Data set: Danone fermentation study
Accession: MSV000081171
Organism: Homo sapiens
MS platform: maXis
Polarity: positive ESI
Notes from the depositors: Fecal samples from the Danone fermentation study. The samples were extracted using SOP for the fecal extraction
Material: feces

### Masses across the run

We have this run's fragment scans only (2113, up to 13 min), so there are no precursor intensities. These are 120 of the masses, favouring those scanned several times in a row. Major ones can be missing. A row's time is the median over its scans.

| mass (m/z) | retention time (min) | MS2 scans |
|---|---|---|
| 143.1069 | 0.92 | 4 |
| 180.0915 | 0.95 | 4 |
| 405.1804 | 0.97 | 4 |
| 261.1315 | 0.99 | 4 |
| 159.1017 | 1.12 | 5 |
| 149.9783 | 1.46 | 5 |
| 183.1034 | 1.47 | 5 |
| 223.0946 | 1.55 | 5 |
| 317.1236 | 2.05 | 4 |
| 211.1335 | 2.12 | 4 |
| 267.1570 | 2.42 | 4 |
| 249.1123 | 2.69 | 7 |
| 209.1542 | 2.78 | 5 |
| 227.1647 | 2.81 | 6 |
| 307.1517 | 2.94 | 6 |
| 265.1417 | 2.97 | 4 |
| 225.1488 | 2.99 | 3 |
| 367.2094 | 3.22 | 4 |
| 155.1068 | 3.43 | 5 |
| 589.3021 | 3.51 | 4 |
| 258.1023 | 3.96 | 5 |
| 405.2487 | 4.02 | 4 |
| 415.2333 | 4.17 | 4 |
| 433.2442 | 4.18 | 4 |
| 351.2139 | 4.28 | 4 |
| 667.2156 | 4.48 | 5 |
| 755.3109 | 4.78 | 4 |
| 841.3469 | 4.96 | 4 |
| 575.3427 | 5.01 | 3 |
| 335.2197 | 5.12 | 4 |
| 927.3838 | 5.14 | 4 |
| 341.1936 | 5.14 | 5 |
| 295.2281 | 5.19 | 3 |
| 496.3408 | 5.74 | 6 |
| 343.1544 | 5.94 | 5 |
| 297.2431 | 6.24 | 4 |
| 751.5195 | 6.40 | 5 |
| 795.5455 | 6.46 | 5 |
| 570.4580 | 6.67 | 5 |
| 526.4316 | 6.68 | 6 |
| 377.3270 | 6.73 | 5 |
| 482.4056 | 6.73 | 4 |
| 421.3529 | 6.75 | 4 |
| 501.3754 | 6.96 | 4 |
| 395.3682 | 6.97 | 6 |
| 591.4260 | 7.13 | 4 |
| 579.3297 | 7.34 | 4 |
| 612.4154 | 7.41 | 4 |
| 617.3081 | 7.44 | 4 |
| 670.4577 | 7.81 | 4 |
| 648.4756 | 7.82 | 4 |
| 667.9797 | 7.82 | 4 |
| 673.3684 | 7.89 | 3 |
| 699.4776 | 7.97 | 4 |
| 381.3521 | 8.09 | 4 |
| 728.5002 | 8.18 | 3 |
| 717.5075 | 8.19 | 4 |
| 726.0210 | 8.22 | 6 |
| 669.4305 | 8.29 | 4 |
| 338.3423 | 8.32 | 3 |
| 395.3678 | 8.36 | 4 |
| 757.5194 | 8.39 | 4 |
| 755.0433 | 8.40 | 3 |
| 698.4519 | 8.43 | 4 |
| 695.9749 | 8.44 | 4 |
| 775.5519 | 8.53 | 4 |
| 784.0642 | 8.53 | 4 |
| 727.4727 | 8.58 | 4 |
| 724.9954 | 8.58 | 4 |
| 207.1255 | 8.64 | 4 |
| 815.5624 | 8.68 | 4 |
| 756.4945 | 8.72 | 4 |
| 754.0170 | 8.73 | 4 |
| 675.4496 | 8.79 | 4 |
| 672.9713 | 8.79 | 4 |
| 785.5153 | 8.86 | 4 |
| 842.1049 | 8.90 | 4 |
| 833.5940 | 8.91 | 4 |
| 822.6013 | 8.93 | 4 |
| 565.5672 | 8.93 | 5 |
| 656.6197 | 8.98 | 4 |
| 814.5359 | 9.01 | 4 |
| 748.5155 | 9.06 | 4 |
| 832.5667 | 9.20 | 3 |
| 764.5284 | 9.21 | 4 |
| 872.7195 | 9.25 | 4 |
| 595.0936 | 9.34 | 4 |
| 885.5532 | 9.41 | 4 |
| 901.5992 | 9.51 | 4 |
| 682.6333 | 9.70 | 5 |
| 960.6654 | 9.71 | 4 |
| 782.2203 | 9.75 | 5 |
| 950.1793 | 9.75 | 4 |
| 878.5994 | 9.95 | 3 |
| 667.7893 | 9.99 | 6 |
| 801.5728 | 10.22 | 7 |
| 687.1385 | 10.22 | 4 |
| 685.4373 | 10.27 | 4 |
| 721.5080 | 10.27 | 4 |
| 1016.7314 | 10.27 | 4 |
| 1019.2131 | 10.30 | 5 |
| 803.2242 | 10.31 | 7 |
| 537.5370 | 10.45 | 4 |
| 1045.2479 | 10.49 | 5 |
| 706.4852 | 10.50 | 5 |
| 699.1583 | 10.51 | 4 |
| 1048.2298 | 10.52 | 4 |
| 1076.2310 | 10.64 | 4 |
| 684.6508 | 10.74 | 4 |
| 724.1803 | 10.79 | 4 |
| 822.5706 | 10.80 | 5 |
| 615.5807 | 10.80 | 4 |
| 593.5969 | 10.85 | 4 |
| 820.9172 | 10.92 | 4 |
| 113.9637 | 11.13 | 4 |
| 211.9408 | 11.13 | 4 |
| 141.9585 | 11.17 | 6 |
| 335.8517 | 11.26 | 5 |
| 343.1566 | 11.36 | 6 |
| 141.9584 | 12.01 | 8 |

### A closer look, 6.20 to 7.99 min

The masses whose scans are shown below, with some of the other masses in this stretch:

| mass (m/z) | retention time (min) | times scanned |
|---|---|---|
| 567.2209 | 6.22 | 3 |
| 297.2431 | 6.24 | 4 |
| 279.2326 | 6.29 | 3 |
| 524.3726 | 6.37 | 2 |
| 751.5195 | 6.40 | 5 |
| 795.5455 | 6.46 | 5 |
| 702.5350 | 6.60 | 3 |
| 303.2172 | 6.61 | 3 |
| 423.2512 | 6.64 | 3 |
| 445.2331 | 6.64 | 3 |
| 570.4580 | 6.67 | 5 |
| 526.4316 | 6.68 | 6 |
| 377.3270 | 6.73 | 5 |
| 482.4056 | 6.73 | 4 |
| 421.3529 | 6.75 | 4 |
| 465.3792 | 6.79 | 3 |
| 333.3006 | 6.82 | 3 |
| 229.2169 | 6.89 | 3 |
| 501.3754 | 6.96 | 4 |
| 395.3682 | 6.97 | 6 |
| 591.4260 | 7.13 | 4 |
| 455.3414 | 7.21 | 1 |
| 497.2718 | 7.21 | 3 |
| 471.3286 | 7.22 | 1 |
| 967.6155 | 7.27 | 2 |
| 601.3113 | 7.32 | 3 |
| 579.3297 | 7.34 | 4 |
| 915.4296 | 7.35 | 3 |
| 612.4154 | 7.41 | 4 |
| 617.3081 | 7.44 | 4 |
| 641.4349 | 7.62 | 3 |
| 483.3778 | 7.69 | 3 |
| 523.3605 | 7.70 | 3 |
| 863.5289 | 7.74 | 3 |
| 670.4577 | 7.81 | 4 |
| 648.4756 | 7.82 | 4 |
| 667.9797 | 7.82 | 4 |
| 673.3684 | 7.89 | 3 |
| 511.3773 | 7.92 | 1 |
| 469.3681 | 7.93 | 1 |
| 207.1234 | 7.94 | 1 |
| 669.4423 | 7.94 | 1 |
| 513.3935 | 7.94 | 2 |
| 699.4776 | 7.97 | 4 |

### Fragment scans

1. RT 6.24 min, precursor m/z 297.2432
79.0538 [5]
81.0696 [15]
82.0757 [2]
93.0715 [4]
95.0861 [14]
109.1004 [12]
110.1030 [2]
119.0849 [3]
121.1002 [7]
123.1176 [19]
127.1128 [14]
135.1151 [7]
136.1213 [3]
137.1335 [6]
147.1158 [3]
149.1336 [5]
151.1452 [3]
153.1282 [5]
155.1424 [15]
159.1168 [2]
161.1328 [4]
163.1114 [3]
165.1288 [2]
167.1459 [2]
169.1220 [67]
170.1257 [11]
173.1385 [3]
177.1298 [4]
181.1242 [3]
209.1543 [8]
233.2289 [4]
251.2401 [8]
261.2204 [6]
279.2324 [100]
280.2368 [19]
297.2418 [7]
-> Composition C18H33O3+; not identified further.
Annotated peaks:
- 79.0538 C6H7+
- 81.0696 C6H9+
- 95.0861 C7H11+
- 109.1004 C8H13+ (C10H20O3 lost)
- 123.1176 C9H15+ (C9H18O3 lost)
- 127.1128 C8H15O+ (C10H18O2 lost)
- 137.1335 C10H17+ (C8H16O3 lost)
- 153.1282 C10H17O+ (C8H16O2 lost)
- 155.1424 C10H19O+ (C8H14O2 lost)
- 169.1220 C10H17O2+ (C8H16O lost)
- 209.1543 C13H21O2+ (C5H12O lost)
- 261.2204 C18H29O+ (2 H2O lost)
- 279.2324 C18H31O2+ (H2O lost)
- 297.2418 C18H33O3+ precursor

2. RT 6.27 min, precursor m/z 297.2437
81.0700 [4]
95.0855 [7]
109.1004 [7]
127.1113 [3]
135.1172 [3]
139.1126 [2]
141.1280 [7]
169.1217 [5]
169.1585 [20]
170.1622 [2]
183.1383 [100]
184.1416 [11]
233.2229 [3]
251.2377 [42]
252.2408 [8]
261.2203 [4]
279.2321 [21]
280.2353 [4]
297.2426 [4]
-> Composition C18H33O3+; not identified further.
Annotated peaks:
- 95.0855 C7H11+
- 109.1004 C8H13+ (C10H20O3 lost)
- 141.1280 C9H17O+ (C9H16O2 lost)
- 169.1217 C10H17O2+ (C8H16O lost)
- 169.1585 C11H21O+ (C7H12O2 lost)
- 183.1383 C11H19O2+ (C7H14O lost)
- 251.2377 C17H31O+ (CH2O2 lost)
- 279.2321 C18H31O2+ (H2O lost)
- 297.2426 C18H33O3+ precursor

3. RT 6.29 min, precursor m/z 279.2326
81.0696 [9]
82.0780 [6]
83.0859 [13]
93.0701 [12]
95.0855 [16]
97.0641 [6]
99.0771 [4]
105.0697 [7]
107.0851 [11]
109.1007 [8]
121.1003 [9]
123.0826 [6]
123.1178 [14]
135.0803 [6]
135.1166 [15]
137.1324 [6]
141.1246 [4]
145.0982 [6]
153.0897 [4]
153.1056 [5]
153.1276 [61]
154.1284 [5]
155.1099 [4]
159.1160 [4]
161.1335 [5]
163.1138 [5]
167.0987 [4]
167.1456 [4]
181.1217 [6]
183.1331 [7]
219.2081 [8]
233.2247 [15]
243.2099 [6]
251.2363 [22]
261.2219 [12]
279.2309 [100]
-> Composition C18H31O2+; not identified further.
Annotated peaks:
- 81.0696 C6H9+ (C12H22O2 lost)
- 83.0859 C6H11+ (C12H20O2 lost)
- 93.0701 C7H9+ (C11H22O2 lost)
- 95.0855 C7H11+ (C11H20O2 lost)
- 97.0641 C6H9O+ (C12H22O lost)
- 105.0697 C8H9+ (C10H22O2 lost)
- 107.0851 C8H11+ (C10H20O2 lost)
- 109.1007 C8H13+ (C10H18O2 lost)
- 121.1003 C9H13+ (C9H18O2 lost)
- 123.1178 C9H15+ (C9H16O2 lost)
- 135.0803 C9H11O+ (C9H20O lost)
- 135.1166 C10H15+ (C8H16O2 lost)
- 137.1324 C10H17+ (C8H14O2 lost)
- 153.1276 C10H17O+ (C8H14O lost)
- 161.1335 C12H17+ (C6H14O2 lost)
- 181.1217 C11H17O2+ (C7H14 lost)
- 243.2099 C18H27+ (2 H2O lost)
- 251.2363 C17H31O+ (CO lost)
- 261.2219 C18H29O+ (H2O lost)
- 279.2309 C18H31O2+ precursor

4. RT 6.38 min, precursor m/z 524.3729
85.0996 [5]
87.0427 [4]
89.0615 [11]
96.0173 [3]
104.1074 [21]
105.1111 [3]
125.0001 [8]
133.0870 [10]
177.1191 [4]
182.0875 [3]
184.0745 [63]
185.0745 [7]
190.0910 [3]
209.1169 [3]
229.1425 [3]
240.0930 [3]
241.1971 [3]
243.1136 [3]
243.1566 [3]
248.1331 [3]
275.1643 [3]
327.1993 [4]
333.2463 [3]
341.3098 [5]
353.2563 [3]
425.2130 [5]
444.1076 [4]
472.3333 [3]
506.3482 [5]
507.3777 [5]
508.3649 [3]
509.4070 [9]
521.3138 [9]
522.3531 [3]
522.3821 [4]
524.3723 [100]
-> Lipid: LPC 18:0 (C26H54NO7P, [M+H]+).
Annotated peaks:
- 104.1074 C5H14NO+
- 125.0001 C2H6O4P+
- 209.1169 C12H17O3+
- 229.1425 C12H21O4+
- 243.1136 C12H20O3P+
- 275.1643 C17H23O3+
- 524.3723 C26H55NO7P+ precursor

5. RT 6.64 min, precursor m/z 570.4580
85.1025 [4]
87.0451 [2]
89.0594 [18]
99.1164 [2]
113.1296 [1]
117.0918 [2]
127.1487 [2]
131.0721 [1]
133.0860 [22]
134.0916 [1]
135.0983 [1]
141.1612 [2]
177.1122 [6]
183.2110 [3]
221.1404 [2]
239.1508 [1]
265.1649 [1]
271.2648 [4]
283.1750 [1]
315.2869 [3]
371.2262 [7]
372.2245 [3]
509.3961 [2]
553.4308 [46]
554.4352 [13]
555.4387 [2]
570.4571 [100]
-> C29H64NO9+; most likely C29H60O9 as [M+NH4]+. No structure assigned. Likely class: Organooxygen compounds.
Possible structures for C29H60O9 [M+NH4]+ (probability):
- CCCCCCCCCCCCCOCCOCCOCCOCCOCCOCCOCCOCCO, p=33%
- CC(C)CCCCCCCCCCOCCOCCOCCOCCOCCOCCOCCOCCO, p=7%
- not listed, p=60%
Annotated peaks:
- 89.0594 C4H9O2+
- 99.1164 C7H15+
- 127.1487 C9H19+
- 133.0860 C6H13O3+
- 177.1122 C8H17O4+
- 183.2110 C13H27+
- 271.2648 C17H35O2+
- 371.2262 C16H35O9+ (C13H29N lost)
- 372.2245 C15H34NO9+ (C14H30 lost)
- 553.4308 C29H61O9+ (NH3 lost)
- 570.4571 C29H64NO9+ precursor

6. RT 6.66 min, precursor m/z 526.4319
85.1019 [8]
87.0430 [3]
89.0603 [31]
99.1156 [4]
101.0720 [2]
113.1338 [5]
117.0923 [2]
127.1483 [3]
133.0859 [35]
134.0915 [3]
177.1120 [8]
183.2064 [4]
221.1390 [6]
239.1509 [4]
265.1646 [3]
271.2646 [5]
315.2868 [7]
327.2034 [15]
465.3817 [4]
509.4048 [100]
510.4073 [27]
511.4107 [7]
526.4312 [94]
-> C27H60NO8+; most likely C27H56O8 as [M+NH4]+. No structure assigned. Likely class: Organooxygen compounds.
Possible structures for C27H56O8 [M+NH4]+ (probability):
- CCCCCCCCCCCCCOCCOCCOCCOCCOCCOCCOCCO, p=23%
- CC(C)CCCCCCCCCCOCCOCCOCCOCCOCCOCCOCCO, p=16%
- not listed, p=61%
Annotated peaks:
- 85.1019 C6H13+
- 271.2646 C17H35O2+
- 327.2034 C14H31O8+ (C13H29N lost)
- 509.4048 C27H57O8+ (NH3 lost)
- 526.4312 C27H60NO8+ precursor

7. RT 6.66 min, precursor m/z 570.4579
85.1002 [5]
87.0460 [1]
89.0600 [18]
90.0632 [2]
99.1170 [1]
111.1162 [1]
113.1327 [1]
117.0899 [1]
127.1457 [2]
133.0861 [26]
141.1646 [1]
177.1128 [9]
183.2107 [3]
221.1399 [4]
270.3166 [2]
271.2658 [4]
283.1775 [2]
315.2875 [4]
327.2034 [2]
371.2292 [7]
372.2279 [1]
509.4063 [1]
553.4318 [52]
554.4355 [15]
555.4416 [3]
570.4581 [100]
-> C29H64NO9+; most likely C29H60O9 as [M+NH4]+. No structure assigned.
Possible structures for C29H60O9 [M+NH4]+ (probability):
- CCCCCCCCCCCCCOCCOCCOCCOCCOCCOCCOCCOCCO, p=33%
- CC(C)CCCCCCCCCCOCCOCCOCCOCCOCCOCCOCCOCCO, p=7%
- not listed, p=60%
Annotated peaks:
- 89.0600 C4H9O2+
- 133.0861 C6H13O3+
- 177.1128 C8H17O4+
- 183.2107 C13H27+
- 371.2292 C16H35O9+ (C13H29N lost)
- 553.4318 C29H61O9+ (NH3 lost)
- 570.4581 C29H64NO9+ precursor

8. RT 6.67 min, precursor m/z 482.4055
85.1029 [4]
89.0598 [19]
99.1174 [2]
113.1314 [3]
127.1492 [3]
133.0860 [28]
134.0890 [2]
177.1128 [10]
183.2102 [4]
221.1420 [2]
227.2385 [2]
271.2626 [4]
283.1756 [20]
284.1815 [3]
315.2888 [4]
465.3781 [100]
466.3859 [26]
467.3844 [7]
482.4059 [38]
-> C25H56NO7+; most likely C25H52O7 as [M+NH4]+. No structure assigned. Likely class: Organooxygen compounds.
Possible structures for C25H52O7 [M+NH4]+ (probability):
- CCCCCCCCCCCCCOCCOCCOCCOCCOCCOCCO, p=33%
- CC(C)CCCCCCCCCCOCCOCCOCCOCCOCCOCCO, p=15%
- not listed, p=52%
Annotated peaks:
- 283.1756 C12H27O7+ (C13H29N lost)
- 465.3781 C25H53O7+ (NH3 lost)
- 482.4059 C25H56NO7+ precursor

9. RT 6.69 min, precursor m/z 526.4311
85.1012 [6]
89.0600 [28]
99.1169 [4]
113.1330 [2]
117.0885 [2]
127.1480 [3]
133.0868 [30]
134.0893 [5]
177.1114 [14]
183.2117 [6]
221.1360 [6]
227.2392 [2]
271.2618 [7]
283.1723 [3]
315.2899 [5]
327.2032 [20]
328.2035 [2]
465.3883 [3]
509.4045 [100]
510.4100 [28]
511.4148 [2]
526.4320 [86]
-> C27H60NO8+; most likely C27H56O8 as [M+NH4]+. No structure assigned. Likely class: Organooxygen compounds.
Possible structures for C27H56O8 [M+NH4]+ (probability):
- CCCCCCCCCCCCCOCCOCCOCCOCCOCCOCCOCCO, p=23%
- CC(C)CCCCCCCCCCOCCOCCOCCOCCOCCOCCOCCO, p=16%
- not listed, p=61%
Annotated peaks:
- 85.1012 C6H13+
- 99.1169 C7H15+
- 183.2117 C13H27+
- 271.2618 C17H35O2+
- 327.2032 C14H31O8+ (C13H29N lost)
- 509.4045 C27H57O8+ (NH3 lost)
- 526.4320 C27H60NO8+ precursor

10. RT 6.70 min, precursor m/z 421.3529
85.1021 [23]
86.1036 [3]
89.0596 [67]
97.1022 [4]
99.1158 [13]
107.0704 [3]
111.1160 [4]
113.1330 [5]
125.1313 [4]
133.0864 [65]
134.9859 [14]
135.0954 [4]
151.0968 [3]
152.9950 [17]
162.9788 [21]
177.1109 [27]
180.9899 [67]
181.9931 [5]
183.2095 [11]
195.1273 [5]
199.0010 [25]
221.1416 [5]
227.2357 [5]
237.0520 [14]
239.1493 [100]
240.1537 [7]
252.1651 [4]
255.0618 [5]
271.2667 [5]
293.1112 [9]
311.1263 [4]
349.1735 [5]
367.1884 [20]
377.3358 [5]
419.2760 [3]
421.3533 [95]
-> C23H49O6+; most likely C23H48O6 as [M+H]+. No structure assigned. Likely class: Organooxygen compounds.
Possible structures for C23H48O6 [M+H]+ (probability):
- 2-[2-[2-[2-(2-tridecoxyethoxy)ethoxy]ethoxy]ethoxy]ethanol, CCCCCCCCCCCCCOCCOCCOCCOCCOCCO, p=26%
- not listed, p=74%
Annotated peaks:
- 85.1021 C6H13+
- 113.1330 C8H17+
- 227.2357 C15H31O+ (C8H18O5 lost)
- 239.1493 C10H23O6+ (C13H26 lost)
- 421.3533 C23H49O6+ precursor

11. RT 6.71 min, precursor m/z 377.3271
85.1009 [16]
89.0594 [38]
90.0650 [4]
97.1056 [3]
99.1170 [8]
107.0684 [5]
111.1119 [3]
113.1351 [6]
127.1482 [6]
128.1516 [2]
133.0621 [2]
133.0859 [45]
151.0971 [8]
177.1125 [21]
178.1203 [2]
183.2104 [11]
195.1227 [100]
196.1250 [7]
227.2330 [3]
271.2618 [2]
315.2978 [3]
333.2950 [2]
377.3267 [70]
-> C21H45O5+; most likely C21H44O5 as [M+H]+. No structure assigned. Likely class: Organooxygen compounds.
Possible structures for C21H44O5 [M+H]+ (probability):
- 2-[2-[2-(2-tridecoxyethoxy)ethoxy]ethoxy]ethanol, CCCCCCCCCCCCCOCCOCCOCCOCCO, p=43%
- 2-[2-[2-[2-(11-methyldodecoxy)ethoxy]ethoxy]ethoxy]ethanol, CC(C)CCCCCCCCCCOCCOCCOCCOCCO, p=5%
- not listed, p=52%
Annotated peaks:
- 85.1009 C6H13+
- 99.1170 C7H15+
- 127.1482 C9H19+
- 151.0971 C6H15O4+
- 183.2104 C13H27+ (C8H18O5 lost)
- 195.1227 C8H19O5+ (C13H26 lost)
- 377.3267 C21H45O5+ precursor

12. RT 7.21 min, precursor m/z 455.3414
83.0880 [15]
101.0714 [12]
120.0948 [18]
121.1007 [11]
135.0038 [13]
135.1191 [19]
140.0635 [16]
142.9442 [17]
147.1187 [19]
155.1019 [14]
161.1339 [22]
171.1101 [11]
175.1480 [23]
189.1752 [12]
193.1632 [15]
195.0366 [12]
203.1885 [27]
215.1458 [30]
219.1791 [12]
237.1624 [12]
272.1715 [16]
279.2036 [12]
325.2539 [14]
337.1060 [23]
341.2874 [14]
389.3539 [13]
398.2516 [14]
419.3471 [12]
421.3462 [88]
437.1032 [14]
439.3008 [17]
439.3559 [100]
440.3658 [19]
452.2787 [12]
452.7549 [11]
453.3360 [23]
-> Fragments with one fitting formula: 121.1007 C9H13+, 101.0714 C4H9N2O+.

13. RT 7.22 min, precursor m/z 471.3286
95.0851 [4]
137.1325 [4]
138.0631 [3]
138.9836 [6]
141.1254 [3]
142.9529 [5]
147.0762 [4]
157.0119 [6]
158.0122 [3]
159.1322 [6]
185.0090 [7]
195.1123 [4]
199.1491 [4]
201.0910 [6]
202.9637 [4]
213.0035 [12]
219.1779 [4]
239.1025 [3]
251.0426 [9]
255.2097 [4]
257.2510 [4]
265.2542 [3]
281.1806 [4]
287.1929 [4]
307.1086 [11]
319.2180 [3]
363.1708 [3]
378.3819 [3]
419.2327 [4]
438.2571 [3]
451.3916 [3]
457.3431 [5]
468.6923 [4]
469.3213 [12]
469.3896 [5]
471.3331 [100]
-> Fragments with one fitting formula: 147.0762 C5H11N2O3+, 137.1325 C10H17+, 95.0851 C7H11+.

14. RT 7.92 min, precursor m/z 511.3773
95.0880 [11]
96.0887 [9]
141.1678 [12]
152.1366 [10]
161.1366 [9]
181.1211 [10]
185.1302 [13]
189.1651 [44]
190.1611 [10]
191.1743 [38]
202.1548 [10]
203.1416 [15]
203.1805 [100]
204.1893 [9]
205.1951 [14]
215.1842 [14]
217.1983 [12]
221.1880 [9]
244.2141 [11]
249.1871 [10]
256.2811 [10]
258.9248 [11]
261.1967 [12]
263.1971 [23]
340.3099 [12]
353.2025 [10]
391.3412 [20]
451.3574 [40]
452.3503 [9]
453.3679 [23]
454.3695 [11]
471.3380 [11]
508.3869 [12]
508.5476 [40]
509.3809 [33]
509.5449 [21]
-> Ion formula probably C33H51O4+. Some main peaks are unassigned, so the spectrum may be mixed.

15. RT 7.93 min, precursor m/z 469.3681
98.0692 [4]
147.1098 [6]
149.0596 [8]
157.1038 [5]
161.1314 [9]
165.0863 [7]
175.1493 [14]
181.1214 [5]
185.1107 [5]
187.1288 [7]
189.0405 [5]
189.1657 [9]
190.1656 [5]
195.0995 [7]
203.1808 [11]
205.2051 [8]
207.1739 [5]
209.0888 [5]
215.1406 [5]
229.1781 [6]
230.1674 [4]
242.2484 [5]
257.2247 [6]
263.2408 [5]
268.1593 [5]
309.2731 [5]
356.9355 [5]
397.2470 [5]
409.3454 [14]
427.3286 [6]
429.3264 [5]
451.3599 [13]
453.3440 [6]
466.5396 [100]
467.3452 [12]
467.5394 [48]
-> Ion formula probably C31H49O3+. Some main peaks are unassigned, so the spectrum may be mixed.

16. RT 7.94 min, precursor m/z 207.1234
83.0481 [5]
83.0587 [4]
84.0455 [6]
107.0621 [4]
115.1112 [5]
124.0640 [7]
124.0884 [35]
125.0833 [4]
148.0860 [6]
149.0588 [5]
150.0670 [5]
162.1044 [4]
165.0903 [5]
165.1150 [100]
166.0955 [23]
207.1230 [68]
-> C10H15N4O+; most likely C10H14N4O as [M+H]+. No structure assigned.

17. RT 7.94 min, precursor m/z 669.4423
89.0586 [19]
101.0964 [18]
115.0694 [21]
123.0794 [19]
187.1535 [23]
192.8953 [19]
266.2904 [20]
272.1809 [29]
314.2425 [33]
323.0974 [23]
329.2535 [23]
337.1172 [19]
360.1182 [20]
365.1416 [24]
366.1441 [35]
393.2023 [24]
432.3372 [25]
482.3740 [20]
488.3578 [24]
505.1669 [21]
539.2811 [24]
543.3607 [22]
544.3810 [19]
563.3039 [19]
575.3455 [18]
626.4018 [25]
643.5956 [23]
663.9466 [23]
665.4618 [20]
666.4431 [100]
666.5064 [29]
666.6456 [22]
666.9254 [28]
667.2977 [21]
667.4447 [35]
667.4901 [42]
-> Fragments with one fitting formula: 101.0964 C6H13O+.

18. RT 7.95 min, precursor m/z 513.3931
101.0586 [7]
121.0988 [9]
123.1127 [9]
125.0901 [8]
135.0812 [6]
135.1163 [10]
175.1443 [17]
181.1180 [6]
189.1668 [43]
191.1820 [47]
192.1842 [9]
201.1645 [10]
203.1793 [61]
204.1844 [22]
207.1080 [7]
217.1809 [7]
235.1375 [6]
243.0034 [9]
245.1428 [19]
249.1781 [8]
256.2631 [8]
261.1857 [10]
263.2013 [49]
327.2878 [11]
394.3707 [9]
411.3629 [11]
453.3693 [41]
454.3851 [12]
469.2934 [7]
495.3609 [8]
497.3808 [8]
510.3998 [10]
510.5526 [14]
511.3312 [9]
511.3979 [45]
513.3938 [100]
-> Composition C33H53O4+; not identified further.

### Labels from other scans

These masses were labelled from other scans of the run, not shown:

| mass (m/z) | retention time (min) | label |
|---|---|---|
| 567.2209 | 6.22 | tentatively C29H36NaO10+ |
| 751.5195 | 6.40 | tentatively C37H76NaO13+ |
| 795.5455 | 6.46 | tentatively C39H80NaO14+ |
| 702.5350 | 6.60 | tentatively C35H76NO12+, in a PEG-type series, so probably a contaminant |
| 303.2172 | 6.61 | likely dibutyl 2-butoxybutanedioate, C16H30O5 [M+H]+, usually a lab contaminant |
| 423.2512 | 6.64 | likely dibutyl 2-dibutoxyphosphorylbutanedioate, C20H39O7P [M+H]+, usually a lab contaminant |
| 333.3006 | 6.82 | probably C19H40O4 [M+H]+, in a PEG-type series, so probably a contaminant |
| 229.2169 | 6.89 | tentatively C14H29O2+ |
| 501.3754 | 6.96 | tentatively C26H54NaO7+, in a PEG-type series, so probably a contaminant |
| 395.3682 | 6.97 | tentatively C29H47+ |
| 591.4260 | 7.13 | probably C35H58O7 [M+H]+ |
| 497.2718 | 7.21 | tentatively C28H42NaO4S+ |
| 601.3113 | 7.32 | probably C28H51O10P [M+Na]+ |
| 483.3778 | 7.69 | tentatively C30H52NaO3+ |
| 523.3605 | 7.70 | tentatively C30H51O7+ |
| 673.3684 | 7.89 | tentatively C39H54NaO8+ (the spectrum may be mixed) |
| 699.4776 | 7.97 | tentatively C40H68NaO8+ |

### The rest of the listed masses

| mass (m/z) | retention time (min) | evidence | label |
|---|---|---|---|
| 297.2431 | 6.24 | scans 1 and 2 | C18H33O3+ |
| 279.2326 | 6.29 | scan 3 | C18H31O2+ |
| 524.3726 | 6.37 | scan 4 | LPC 18:0, C26H54NO7P [M+H]+ |
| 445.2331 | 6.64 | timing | probably [M+Na]+ of the molecule that gives 423.2512 (likely dibutyl 2-dibutoxyphosphorylbutanedioate), usually a lab contaminant |
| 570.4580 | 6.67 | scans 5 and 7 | probably C29H60O9 [M+NH4]+, in a PEG-type series, so probably a contaminant |
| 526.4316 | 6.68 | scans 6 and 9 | probably C27H56O8 [M+NH4]+, in a PEG-type series, so probably a contaminant |
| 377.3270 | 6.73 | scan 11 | probably C21H44O5 [M+H]+, in a PEG-type series, so probably a contaminant |
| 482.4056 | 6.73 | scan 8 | probably C25H52O7 [M+NH4]+, in a PEG-type series, so probably a contaminant |
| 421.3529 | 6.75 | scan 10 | probably C23H48O6 [M+H]+, in a PEG-type series, so probably a contaminant |
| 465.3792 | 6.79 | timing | probably [M+H]+ of the molecule that gives 482.4056 (C25H52O7), in a PEG-type series, so probably a contaminant |
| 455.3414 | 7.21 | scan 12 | no label |
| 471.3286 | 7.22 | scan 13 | no label |
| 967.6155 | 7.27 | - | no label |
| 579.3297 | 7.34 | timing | probably [M+H]+ of the molecule that gives 601.3113 (C28H51O10P) |
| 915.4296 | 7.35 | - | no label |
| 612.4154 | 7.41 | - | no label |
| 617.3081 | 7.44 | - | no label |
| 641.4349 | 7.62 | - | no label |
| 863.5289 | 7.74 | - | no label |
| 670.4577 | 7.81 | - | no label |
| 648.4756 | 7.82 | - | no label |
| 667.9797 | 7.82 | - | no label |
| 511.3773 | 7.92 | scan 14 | tentatively C33H51O4+ (the spectrum may be mixed) |
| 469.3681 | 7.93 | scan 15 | tentatively C31H49O3+ (the spectrum may be mixed) |
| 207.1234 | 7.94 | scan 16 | probably C10H14N4O [M+H]+ |
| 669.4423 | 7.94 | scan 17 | no label |
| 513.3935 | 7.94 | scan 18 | probably C33H53O4+ |

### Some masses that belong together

- At 6.64 min, 2 masses probably come from one molecule, likely dibutyl 2-dibutoxyphosphorylbutanedioate (C20H39O7P), usually a lab contaminant: 423.2512 [M+H]+ and 445.2331 [M+Na]+.
- At 6.73 min, 2 masses probably come from one molecule, C25H52O7, in a PEG-type series, so probably a contaminant: 482.4056 [M+NH4]+ and 465.3792 [M+H]+.
- At 7.32 min, 2 masses probably come from one molecule, C28H51O10P: 601.3113 [M+Na]+ and 579.3297 [M+H]+.